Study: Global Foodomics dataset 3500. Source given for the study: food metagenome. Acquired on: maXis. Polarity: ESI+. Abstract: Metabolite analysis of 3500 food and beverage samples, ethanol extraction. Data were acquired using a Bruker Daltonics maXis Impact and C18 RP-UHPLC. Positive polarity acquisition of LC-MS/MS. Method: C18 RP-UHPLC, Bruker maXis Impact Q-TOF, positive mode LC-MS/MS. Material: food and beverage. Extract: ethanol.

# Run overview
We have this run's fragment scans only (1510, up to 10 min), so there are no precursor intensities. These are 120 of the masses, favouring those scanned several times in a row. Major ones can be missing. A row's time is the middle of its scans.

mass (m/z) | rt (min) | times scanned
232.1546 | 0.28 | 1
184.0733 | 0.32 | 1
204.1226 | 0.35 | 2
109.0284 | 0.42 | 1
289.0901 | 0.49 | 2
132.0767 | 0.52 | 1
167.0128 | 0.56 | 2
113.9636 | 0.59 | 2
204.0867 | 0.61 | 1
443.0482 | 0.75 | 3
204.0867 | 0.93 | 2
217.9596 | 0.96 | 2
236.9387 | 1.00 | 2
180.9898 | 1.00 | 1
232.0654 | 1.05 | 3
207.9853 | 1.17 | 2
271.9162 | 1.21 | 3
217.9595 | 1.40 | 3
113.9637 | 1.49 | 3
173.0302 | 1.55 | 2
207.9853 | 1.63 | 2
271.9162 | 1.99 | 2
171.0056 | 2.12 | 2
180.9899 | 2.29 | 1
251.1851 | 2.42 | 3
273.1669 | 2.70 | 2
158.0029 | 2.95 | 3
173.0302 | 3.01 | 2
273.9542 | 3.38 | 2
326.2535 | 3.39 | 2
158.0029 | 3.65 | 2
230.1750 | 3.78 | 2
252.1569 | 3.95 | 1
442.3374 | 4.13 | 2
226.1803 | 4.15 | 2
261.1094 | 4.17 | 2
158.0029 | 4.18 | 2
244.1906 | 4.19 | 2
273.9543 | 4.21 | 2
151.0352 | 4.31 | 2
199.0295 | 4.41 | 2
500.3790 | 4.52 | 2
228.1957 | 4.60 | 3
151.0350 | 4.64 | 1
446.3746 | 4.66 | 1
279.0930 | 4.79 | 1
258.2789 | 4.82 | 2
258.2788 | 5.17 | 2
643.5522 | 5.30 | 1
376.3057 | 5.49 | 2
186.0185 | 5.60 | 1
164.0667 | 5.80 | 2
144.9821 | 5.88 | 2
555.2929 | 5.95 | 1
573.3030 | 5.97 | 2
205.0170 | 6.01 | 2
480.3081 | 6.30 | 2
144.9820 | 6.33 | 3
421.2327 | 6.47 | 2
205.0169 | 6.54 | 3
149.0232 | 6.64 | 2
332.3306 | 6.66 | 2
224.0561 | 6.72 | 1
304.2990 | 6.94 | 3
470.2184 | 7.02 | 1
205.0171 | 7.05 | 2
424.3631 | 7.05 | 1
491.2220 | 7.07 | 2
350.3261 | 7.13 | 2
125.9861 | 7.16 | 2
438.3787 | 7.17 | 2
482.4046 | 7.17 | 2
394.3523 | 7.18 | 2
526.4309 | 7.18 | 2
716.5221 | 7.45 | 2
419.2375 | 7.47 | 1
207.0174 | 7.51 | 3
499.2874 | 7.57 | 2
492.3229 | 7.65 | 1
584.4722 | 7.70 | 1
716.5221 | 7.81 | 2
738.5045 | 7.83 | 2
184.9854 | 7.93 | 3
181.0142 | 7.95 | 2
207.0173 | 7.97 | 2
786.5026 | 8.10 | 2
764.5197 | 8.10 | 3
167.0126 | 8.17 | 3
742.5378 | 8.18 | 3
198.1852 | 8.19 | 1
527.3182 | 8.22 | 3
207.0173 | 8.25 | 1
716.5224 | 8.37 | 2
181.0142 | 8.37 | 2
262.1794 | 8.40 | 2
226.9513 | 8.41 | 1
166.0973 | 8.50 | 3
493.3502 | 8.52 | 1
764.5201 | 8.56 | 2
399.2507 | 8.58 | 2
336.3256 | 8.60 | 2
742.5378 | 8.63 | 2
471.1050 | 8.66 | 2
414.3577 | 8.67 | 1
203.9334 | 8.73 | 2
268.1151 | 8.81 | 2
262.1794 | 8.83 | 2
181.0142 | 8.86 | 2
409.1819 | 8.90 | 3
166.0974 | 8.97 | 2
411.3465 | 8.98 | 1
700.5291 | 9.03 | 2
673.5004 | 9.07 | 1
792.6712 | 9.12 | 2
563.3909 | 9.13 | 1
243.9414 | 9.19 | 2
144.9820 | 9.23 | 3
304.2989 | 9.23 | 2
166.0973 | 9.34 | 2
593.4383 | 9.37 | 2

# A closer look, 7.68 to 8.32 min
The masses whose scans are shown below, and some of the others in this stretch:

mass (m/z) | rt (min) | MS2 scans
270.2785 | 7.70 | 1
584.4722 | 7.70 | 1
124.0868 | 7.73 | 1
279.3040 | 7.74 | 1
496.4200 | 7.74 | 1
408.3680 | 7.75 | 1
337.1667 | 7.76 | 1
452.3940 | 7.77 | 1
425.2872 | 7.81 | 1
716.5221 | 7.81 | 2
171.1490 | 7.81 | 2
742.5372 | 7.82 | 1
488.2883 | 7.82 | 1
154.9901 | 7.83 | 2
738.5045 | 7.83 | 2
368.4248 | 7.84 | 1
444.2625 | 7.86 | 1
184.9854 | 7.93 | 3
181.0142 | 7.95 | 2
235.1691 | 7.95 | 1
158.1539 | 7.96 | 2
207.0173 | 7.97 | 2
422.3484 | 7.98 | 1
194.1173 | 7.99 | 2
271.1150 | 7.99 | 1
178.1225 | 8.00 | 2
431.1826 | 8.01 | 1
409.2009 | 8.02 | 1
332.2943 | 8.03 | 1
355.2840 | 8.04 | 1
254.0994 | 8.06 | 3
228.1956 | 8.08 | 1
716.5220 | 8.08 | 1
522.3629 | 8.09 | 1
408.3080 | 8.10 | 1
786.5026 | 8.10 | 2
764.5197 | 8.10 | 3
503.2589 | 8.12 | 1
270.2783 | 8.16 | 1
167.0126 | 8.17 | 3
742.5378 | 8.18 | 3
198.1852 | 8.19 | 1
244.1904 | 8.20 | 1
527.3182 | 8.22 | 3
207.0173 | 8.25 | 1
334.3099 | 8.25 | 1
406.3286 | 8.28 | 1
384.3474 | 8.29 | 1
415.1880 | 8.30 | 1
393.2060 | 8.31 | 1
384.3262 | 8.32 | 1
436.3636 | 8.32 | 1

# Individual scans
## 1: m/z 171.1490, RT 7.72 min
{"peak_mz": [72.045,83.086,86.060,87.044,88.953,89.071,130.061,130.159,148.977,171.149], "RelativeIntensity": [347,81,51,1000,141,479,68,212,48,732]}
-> C9H19N2O+; most likely C9H18N2O as [M+H]+. No structure assigned.

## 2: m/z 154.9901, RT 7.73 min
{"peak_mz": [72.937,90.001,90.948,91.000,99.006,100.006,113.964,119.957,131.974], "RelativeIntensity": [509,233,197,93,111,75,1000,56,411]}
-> Reads as iron adduct ion (FeC4H7N2O+).

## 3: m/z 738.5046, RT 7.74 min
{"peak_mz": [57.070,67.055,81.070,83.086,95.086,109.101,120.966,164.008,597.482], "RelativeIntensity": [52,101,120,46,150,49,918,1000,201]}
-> C39H74NNaO8P+; most likely C39H74NO8P as [M+Na]+. No structure assigned. Class: Glycerophospholipids.
Assigned peaks:
  57.070 C4H9+
  67.055 C5H7+
  81.070 C6H9+
  83.086 C6H11+
  95.086 C7H11+
  109.101 C8H13+
  164.008 C2H8NNaO4P+

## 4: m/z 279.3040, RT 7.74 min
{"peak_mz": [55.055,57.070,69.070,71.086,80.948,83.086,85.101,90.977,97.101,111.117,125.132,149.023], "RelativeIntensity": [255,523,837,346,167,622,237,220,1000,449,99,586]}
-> Ion formula C20H39+; adduct and structure open.
Assigned peaks:
  55.055 C4H7+
  57.070 C4H9+
  69.070 C5H9+
  71.086 C5H11+
  83.086 C6H11+
  85.101 C6H13+
  97.101 C7H13+
  111.117 C8H15+
  125.132 C9H17+

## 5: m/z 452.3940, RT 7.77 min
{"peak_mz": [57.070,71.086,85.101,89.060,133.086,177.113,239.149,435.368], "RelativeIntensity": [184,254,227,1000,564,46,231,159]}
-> [M+NH4]+ of C24H50O6; a weak lead is CCCCCCCCCCCCCCOCCOCCOCCOCCOCCO or something close to it. Class: Organooxygen compounds.
Assigned peaks:
  57.070 C4H9+
  71.086 C5H11+
  85.101 C6H13+
  239.149 C10H23O6+
  435.368 C24H51O6+ (NH3 lost)

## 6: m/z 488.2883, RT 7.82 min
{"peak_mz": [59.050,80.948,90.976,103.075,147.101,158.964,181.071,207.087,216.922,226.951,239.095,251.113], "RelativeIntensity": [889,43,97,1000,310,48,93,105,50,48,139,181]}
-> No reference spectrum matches. Ranked ion formulas (unconfirmed): C21H46NO9S+, score 0.11; C21H48NO7P2+, score 0.08. Low-mass fragments fit 103.075 C5H11O2+, 59.050 C3H7O+.

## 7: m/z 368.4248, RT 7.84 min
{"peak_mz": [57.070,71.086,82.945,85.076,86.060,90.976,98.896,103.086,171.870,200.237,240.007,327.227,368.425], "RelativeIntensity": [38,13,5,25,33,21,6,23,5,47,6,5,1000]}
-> C25H54N+; most likely C25H53N as [M+H]+. No structure assigned.

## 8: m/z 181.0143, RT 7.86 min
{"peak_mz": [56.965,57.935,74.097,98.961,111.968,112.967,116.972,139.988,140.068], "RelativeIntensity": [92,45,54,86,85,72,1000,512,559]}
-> Reads as inorganic or metal-containing ion.

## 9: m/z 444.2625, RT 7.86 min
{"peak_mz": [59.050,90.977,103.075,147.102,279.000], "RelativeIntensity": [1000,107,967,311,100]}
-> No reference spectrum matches. Formula: undetermined. Low-mass fragments fit 147.102 C7H15O3+, 103.075 C5H11O2+, 59.050 C3H7O+.

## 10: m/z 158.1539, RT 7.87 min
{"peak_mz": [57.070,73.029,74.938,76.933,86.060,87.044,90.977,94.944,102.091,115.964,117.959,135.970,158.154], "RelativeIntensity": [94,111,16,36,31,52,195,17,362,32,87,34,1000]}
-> Tentative composition C9H20NO+.

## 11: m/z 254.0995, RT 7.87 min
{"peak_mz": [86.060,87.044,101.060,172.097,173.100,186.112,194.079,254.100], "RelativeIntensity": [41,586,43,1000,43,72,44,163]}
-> [M+Na]+ of C10H17NO5; best candidate, uncertain: 2-[acetyl(2-acetyloxyethyl)amino]ethyl acetate, CC(=O)OCCN(CCOC(C)=O)C(C)=O. Class: Carboxylic acids and derivatives.
Assigned peaks:
  86.060 C4H8NO+
  87.044 C4H7O2+
  101.060 C5H9O2+
  172.097 C8H14NO3+ (C2H3NaO2 lost)
  186.112 C9H16NO3+ (CHNaO2 lost)
  194.079 C8H13NNaO3+ (C2H4O2 lost)
  254.100 C10H17NNaO5+ precursor
Possible structures for C10H17NO5 [M+Na]+ (probability):
  2-[acetyl(2-acetyloxyethyl)amino]ethyl acetate, CC(=O)OCCN(CCOC(C)=O)C(C)=O (0.65)
  none of these (0.35)

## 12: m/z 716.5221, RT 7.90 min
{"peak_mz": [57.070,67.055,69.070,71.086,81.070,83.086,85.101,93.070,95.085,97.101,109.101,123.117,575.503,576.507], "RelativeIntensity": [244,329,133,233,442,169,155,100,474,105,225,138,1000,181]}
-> Appears at about the same time as scan 3, and together they fit one molecule, C39H74NO8P, as [M+Na]+ there and [M+H]+ here. Level 3: PE 34:2 | C39H74NO8P | [M+H]+. Only the total of carbons and double bonds is known.
Assigned peaks:
  57.070 C4H9+
  67.055 C5H7+
  69.070 C5H9+
  71.086 C5H11+
  81.070 C6H9+
  83.086 C6H11+
  85.101 C6H13+
  93.070 C7H9+
  95.085 C7H11+
  97.101 C7H13+
  109.101 C8H13+
  123.117 C9H15+
  575.503 C37H67O4+

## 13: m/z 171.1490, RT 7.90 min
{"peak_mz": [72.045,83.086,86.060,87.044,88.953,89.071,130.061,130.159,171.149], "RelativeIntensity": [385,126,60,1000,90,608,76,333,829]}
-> C9H19N2O+; most likely C9H18N2O as [M+H]+. No structure assigned.

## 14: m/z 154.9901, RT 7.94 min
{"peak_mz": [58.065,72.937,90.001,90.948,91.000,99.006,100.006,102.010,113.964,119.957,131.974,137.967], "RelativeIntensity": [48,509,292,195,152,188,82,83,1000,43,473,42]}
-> Reads as iron adduct ion (FeC4H7N2O+).

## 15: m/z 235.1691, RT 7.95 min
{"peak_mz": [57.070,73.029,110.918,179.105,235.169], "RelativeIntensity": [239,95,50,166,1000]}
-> C15H23O2+; most likely C15H22O2 as [M+H]+. No structure assigned.
Assigned peaks:
  57.070 C4H9+
  73.029 C3H5O2+
  235.169 C15H23O2+ precursor
Possible structures for C15H22O2 [M+H]+ (probability):
  3,5-Ditert-butyl-4-hydroxybenzaldehyde, CC(C)(C)c1cc(C=O)cc(C(C)(C)C)c1O (0.40)
  3,5-Di-tert-butylsalicylaldehyde, CC(C)(C)c1cc(C=O)c(O)c(C(C)(C)C)c1 (0.12)
  none of these (0.48)

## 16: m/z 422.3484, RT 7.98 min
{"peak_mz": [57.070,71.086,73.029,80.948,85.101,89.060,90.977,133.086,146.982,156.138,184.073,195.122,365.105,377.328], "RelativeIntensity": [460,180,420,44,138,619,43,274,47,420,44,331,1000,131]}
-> Ion formula C22H48NO6+; adduct and structure open. Class: Carboxylic acids and derivatives.
Assigned peaks:
  57.070 C4H9+
  71.086 C5H11+
  73.029 C3H5O2+
  85.101 C6H13+
  156.138 C9H18NO+
  195.122 C8H19O5+
  377.328 C21H45O5+ (CH3NO lost)

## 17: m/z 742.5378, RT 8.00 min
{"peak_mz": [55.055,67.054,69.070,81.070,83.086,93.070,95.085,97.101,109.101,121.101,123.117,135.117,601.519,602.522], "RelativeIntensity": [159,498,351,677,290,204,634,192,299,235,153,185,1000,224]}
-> Level 3: PE 36:3 | C41H76NO8P | [M+H]+. Sum composition; the individual chains are not resolved.
Assigned peaks:
  55.055 C4H7+
  67.054 C5H7+
  69.070 C5H9+
  81.070 C6H9+
  83.086 C6H11+
  93.070 C7H9+
  95.085 C7H11+
  97.101 C7H13+
  109.101 C8H13+
  121.101 C9H13+
  123.117 C9H15+
  135.117 C10H15+
  601.519 C39H69O4+

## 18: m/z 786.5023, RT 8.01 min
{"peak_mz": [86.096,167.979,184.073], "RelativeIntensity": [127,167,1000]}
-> Elutes with scan 17, and the two masses fit one molecule, C41H76NO8P, as [M+H]+ there and [M+2Na-H]+ here. Going by this scan only: The ion is best explained as C45H73NO8P+.
Assigned peaks:
  86.096 C5H12N+
  184.073 C5H15NO4P+

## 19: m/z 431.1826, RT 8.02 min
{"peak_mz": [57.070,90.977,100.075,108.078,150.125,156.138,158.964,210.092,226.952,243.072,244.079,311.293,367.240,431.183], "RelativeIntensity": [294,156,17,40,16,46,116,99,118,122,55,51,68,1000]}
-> [M+Na]+ of C18H36N2O2S3; best candidate, uncertain: S-(dibutylcarbamoyldisulfanyl) N,N-dibutylcarbamothioate, CCCCN(CCCC)C(=O)SSSC(=O)N(CCCC)CCCC. Another ion of the same compound would help confirm this.
Assigned peaks:
  57.070 C4H9+
  100.075 C5H10NO+
  108.078 C5H11NNa+
  150.125 C8H17NNa+
  156.138 C9H18NO+
  367.240 C18H36N2NaO2S+ (S2 lost)
  431.183 C18H36N2NaO2S3+ precursor

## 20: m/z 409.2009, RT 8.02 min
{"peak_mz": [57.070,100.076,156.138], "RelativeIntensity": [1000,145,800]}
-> Comes out with scan 19, and together they fit one molecule, C18H36N2O2S3, as [M+Na]+ there and [M+H]+ here. [M+H]+ of C18H36N2O2S3; best candidate, uncertain: S-(dibutylcarbamoyldisulfanyl) N,N-dibutylcarbamothioate, CCCCN(CCCC)C(=O)SSSC(=O)N(CCCC)CCCC.
Assigned peaks:
  57.070 C4H9+
  100.076 C5H10NO+
  156.138 C9H18NO+
Possible structures for C18H36N2O2S3 [M+H]+ (probability):
  S-(dibutylcarbamoyldisulfanyl) N,N-dibutylcarbamothioate, CCCCN(CCCC)C(=O)SSSC(=O)N(CCCC)CCCC (0.66)
  none of these (0.34)

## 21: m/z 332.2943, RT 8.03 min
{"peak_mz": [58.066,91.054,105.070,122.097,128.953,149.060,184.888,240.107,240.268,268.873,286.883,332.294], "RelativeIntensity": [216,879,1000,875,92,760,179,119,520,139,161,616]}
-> C22H38NO+; most likely C22H37NO as [M+H]+. No structure assigned.
Assigned peaks:
  58.066 C3H8N+
  91.054 C7H7+
  105.070 C8H9+
  122.097 C8H12N+
  240.268 C16H34N+ (C6H4O lost)
  332.294 C22H38NO+ precursor
Possible structures for C22H37NO [M+H]+ (probability):
  phenylethylamide 331, CCCCCCCCCCCCCC(=O)NCCc1ccccc1 (0.29)
  none of these (0.71)

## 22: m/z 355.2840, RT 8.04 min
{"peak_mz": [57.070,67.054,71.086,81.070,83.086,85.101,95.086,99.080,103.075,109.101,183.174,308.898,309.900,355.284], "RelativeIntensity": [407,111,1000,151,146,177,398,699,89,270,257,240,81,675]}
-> C21H39O4+; most likely C21H40O5 as [M+H-H2O]+. No structure assigned. Class: Glycerolipids.
Assigned peaks:
  57.070 C4H9+
  67.054 C5H7+
  71.086 C5H11+
  81.070 C6H9+
  83.086 C6H11+
  85.101 C6H13+
  95.086 C7H11+
  99.080 C6H11O+
  103.075 C5H11O2+
  109.101 C8H13+
  183.174 C12H23O+
  355.284 C21H39O4+ precursor

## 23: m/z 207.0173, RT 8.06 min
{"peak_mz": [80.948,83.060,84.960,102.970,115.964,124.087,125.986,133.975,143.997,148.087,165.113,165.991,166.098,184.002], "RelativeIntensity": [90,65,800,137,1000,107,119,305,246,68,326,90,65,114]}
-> Reads as inorganic or metal-containing ion. A better scan would help confirm this.

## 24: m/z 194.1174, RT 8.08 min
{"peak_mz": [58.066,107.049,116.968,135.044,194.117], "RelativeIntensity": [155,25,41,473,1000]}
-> [M]+ of C11H16NO2; best candidate, uncertain: (4-carboxyphenyl)methyl-trimethylazanium, C[N+](C)(C)Cc1ccc(C(=O)O)cc1.
Assigned peaks:
  58.066 C3H8N+
  107.049 C7H7O+ (C4H9NO lost)
  135.044 C8H7O2+ (C3H9N lost)
  194.117 C11H16NO2+ precursor
Possible structures for C11H16NO2 [M]+ (probability):
  (4-carboxyphenyl)methyl-trimethylazanium, C[N+](C)(C)Cc1ccc(C(=O)O)cc1 (0.57)
  (3-carboxyphenyl)methyl-trimethylazanium, C[N+](C)(C)Cc1cccc(C(=O)O)c1 (0.06)
  none of these (0.37)

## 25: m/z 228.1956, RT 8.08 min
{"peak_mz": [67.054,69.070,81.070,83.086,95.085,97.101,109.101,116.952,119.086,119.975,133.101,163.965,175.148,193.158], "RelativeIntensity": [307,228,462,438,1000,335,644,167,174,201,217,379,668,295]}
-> Ion formula C13H26NO2+; adduct and structure open. Class: Fatty Acyls.
Assigned peaks:
  67.054 C5H7+
  69.070 C5H9+
  81.070 C6H9+
  83.086 C6H11+
  95.085 C7H11+
  97.101 C7H13+
  109.101 C8H13+
  119.086 C9H11+
  133.101 C10H13+
  175.148 C13H19+ (2 H2O + NH3 lost)
  193.158 C13H21O+ (H2O + NH3 lost)

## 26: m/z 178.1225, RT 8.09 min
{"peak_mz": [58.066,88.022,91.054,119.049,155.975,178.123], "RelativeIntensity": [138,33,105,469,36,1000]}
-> Ion formula C11H16NO+; adduct and structure open. Class: Benzene and substituted derivatives.
Assigned peaks:
  58.066 C3H8N+
  91.054 C7H7+ (C4H9NO lost)
  119.049 C8H7O+ (C3H9N lost)
  178.123 C11H16NO+ precursor
Possible structures for C11H16NO [M]+ (probability):
  (3-formylphenyl)methyl-trimethylazanium, C[N+](C)(C)Cc1cccc(C=O)c1 (0.34)
  (2-formylphenyl)methyl-trimethylazanium, C[N+](C)(C)Cc1ccccc1C=O (0.27)
  trimethyl(phenacyl)azanium, C[N+](C)(C)CC(=O)c1ccccc1 (0.16)
  (4-formylphenyl)methyl-trimethylazanium, C[N+](C)(C)Cc1ccc(C=O)cc1 (0.04)
  none of these (0.19)

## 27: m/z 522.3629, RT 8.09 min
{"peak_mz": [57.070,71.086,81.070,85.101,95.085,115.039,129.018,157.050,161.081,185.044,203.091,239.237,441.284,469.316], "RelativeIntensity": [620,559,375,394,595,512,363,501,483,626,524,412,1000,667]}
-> C26H52NO9+; most likely C26H48O9 as [M+NH4]+. No structure assigned.
Assigned peaks:
  57.070 C4H9+
  71.086 C5H11+
  81.070 C6H9+
  85.101 C6H13+
  95.085 C7H11+
  115.039 C5H7O3+
  129.018 C5H5O4+
  157.050 C7H9O4+
  161.081 C7H13O4+
  185.044 C8H9O5+
  203.091 C9H15O5+
  239.237 C16H31O+
  441.284 C24H41O7+
  469.316 C26H45O7+ (2 H2O + NH3 lost)

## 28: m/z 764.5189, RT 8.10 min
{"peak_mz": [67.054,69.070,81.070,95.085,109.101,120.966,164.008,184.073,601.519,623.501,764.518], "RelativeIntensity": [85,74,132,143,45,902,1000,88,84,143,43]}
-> Appears at about the same time as scan 17, and together they fit one molecule, C41H76NO8P, as [M+H]+ there and [M+Na]+ here. The ion is then C41H76NNaO8P+.
Assigned peaks:
  67.054 C5H7+
  69.070 C5H9+
  81.070 C6H9+
  95.085 C7H11+
  109.101 C8H13+
  164.008 C2H8NNaO4P+
  623.501 C39H68NaO4+
  764.518 C41H76NNaO8P+ precursor

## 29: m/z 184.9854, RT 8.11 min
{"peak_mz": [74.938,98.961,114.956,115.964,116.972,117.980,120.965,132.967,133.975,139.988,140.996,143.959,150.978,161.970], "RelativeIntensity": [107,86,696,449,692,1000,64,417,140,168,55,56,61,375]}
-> Reads as inorganic or metal-containing ion.

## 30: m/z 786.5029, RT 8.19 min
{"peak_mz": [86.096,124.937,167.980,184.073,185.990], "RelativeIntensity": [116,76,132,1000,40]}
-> Appears at about the same time as scan 17, and together they fit one molecule, C41H76NO8P, as [M+H]+ there and [M+2Na-H]+ here. Without that clue: The ion is best explained as C45H73NO8P+.
Assigned peaks:
  86.096 C5H12N+
  184.073 C5H15NO4P+

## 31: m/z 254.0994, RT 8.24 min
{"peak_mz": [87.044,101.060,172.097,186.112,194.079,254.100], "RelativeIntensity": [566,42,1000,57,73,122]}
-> [M+Na]+ of C10H17NO5; best candidate, uncertain: 2-[acetyl(2-acetyloxyethyl)amino]ethyl acetate, CC(=O)OCCN(CCOC(C)=O)C(C)=O. Class: Carboxylic acids and derivatives.
Assigned peaks:
  87.044 C4H7O2+
  101.060 C5H9O2+
  172.097 C8H14NO3+ (C2H3NaO2 lost)
  186.112 C9H16NO3+ (CHNaO2 lost)
  194.079 C8H13NNaO3+ (C2H4O2 lost)
  254.100 C10H17NNaO5+ precursor
Possible structures for C10H17NO5 [M+Na]+ (probability):
  2-[acetyl(2-acetyloxyethyl)amino]ethyl acetate, CC(=O)OCCN(CCOC(C)=O)C(C)=O (0.65)
  none of these (0.35)

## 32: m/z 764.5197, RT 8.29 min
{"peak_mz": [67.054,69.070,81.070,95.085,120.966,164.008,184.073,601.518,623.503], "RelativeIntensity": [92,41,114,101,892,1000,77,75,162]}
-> This mass peaks at the same time as that of scan 17, and together they fit one molecule, C41H76NO8P, as [M+H]+ there and [M+Na]+ here. The ion is then C41H76NNaO8P+.
Assigned peaks:
  67.054 C5H7+
  69.070 C5H9+
  81.070 C6H9+
  95.085 C7H11+
  164.008 C2H8NNaO4P+

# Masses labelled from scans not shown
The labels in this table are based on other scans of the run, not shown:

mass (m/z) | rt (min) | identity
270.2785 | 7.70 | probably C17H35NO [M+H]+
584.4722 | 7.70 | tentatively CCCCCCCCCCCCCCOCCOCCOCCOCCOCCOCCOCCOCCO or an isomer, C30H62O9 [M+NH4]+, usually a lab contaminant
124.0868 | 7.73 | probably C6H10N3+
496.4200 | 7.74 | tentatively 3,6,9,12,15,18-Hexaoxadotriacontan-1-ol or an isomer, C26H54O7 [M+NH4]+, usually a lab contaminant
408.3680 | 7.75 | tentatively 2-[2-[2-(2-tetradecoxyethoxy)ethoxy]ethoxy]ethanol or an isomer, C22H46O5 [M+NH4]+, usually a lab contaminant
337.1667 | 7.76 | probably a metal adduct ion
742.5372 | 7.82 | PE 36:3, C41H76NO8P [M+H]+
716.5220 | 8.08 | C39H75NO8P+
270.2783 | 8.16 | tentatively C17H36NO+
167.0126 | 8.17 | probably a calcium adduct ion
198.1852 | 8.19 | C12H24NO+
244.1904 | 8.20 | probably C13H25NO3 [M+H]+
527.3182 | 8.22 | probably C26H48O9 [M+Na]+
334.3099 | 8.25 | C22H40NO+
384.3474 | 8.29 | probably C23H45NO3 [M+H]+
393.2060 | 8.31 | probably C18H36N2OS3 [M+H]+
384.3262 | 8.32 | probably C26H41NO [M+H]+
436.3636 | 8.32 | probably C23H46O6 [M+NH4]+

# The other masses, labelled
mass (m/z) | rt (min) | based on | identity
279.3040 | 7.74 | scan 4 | C20H39+
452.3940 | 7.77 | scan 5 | tentatively CCCCCCCCCCCCCCOCCOCCOCCOCCOCCO or an isomer, C24H50O6 [M+NH4]+, usually a lab contaminant
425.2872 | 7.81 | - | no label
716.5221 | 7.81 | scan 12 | PE 34:2, C39H74NO8P [M+H]+
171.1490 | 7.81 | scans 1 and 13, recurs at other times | probably C9H18N2O [M+H]+ (perhaps background, or a peak's tail)
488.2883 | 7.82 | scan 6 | no label
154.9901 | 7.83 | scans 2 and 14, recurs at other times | probably an iron adduct ion (perhaps background, or a peak's tail)
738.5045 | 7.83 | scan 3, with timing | probably [M+Na]+ of the molecule that gives 716.5221 (PE 34:2)
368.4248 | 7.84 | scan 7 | probably C25H53N [M+H]+
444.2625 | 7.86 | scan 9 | no label
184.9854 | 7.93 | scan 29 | probably an inorganic or metal-containing ion
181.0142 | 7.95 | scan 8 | probably an inorganic or metal-containing ion
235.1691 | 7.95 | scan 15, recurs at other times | probably C15H22O2 [M+H]+ (perhaps background, or a peak's tail)
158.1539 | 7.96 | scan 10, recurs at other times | tentatively C9H20NO+ (perhaps background, or a peak's tail)
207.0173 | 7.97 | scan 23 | probably an inorganic or metal-containing ion
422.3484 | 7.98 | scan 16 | C22H48NO6+
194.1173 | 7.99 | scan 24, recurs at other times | tentatively (4-carboxyphenyl)methyl-trimethylazanium, C11H16NO2 [M]+, usually a lab contaminant (perhaps background, or a peak's tail)
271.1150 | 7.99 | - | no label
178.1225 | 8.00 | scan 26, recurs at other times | C11H16NO+ (perhaps background, or a peak's tail)
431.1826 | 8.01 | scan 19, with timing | probably [M+Na]+ of the molecule that gives 409.2009 (C18H36N2O2S3), usually a lab contaminant
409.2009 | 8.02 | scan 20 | tentatively S-(dibutylcarbamoyldisulfanyl) N,N-dibutylcarbamothioate, C18H36N2O2S3 [M+H]+, usually a lab contaminant
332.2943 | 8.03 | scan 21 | probably C22H37NO [M+H]+
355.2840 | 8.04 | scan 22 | probably C21H40O5 [M+H-H2O]+
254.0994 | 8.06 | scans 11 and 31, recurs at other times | tentatively 2-[acetyl(2-acetyloxyethyl)amino]ethyl acetate, C10H17NO5 [M+Na]+, usually a lab contaminant (perhaps background, or a peak's tail)
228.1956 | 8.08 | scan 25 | C13H26NO2+
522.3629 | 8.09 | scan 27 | probably C26H48O9 [M+NH4]+
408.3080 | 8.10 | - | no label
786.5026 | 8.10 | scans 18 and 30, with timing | C45H73NO8P+, though it may just be [M+2Na-H]+ of the molecule that gives 742.5378 (PE 36:3)
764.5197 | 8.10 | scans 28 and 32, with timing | probably [M+Na]+ of the molecule that gives 742.5378 (PE 36:3)
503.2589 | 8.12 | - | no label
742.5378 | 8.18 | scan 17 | PE 36:3, C41H76NO8P [M+H]+
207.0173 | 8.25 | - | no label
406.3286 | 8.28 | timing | probably [M+Na]+ of the molecule that gives 384.3474 (C23H45NO3)
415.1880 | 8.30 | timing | probably [M+Na]+ of the molecule that gives 393.2060 (C18H36N2OS3)

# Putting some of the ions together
- At 7.81 min, 2 masses probably come from one molecule, PE 34:2 (C39H74NO8P): 716.5221 [M+H]+ and 738.5045 [M+Na]+.
- At 8.02 min, 2 masses probably come from one molecule, tentatively S-(dibutylcarbamoyldisulfanyl) N,N-dibutylcarbamothioate (C18H36N2O2S3), usually a lab contaminant: 409.2009 [M+H]+ and 431.1826 [M+Na]+.
- At 8.18 min, 2 masses probably come from one molecule, PE 36:3 (C41H76NO8P): 742.5378 [M+H]+ and 764.5197 [M+Na]+.
- At 8.29 min, 2 masses probably come from one molecule, C23H45NO3: 384.3474 [M+H]+ and 406.3286 [M+Na]+.
- At 8.31 min, 2 masses probably come from one molecule, C18H36N2OS3: 393.2060 [M+H]+ and 415.1880 [M+Na]+.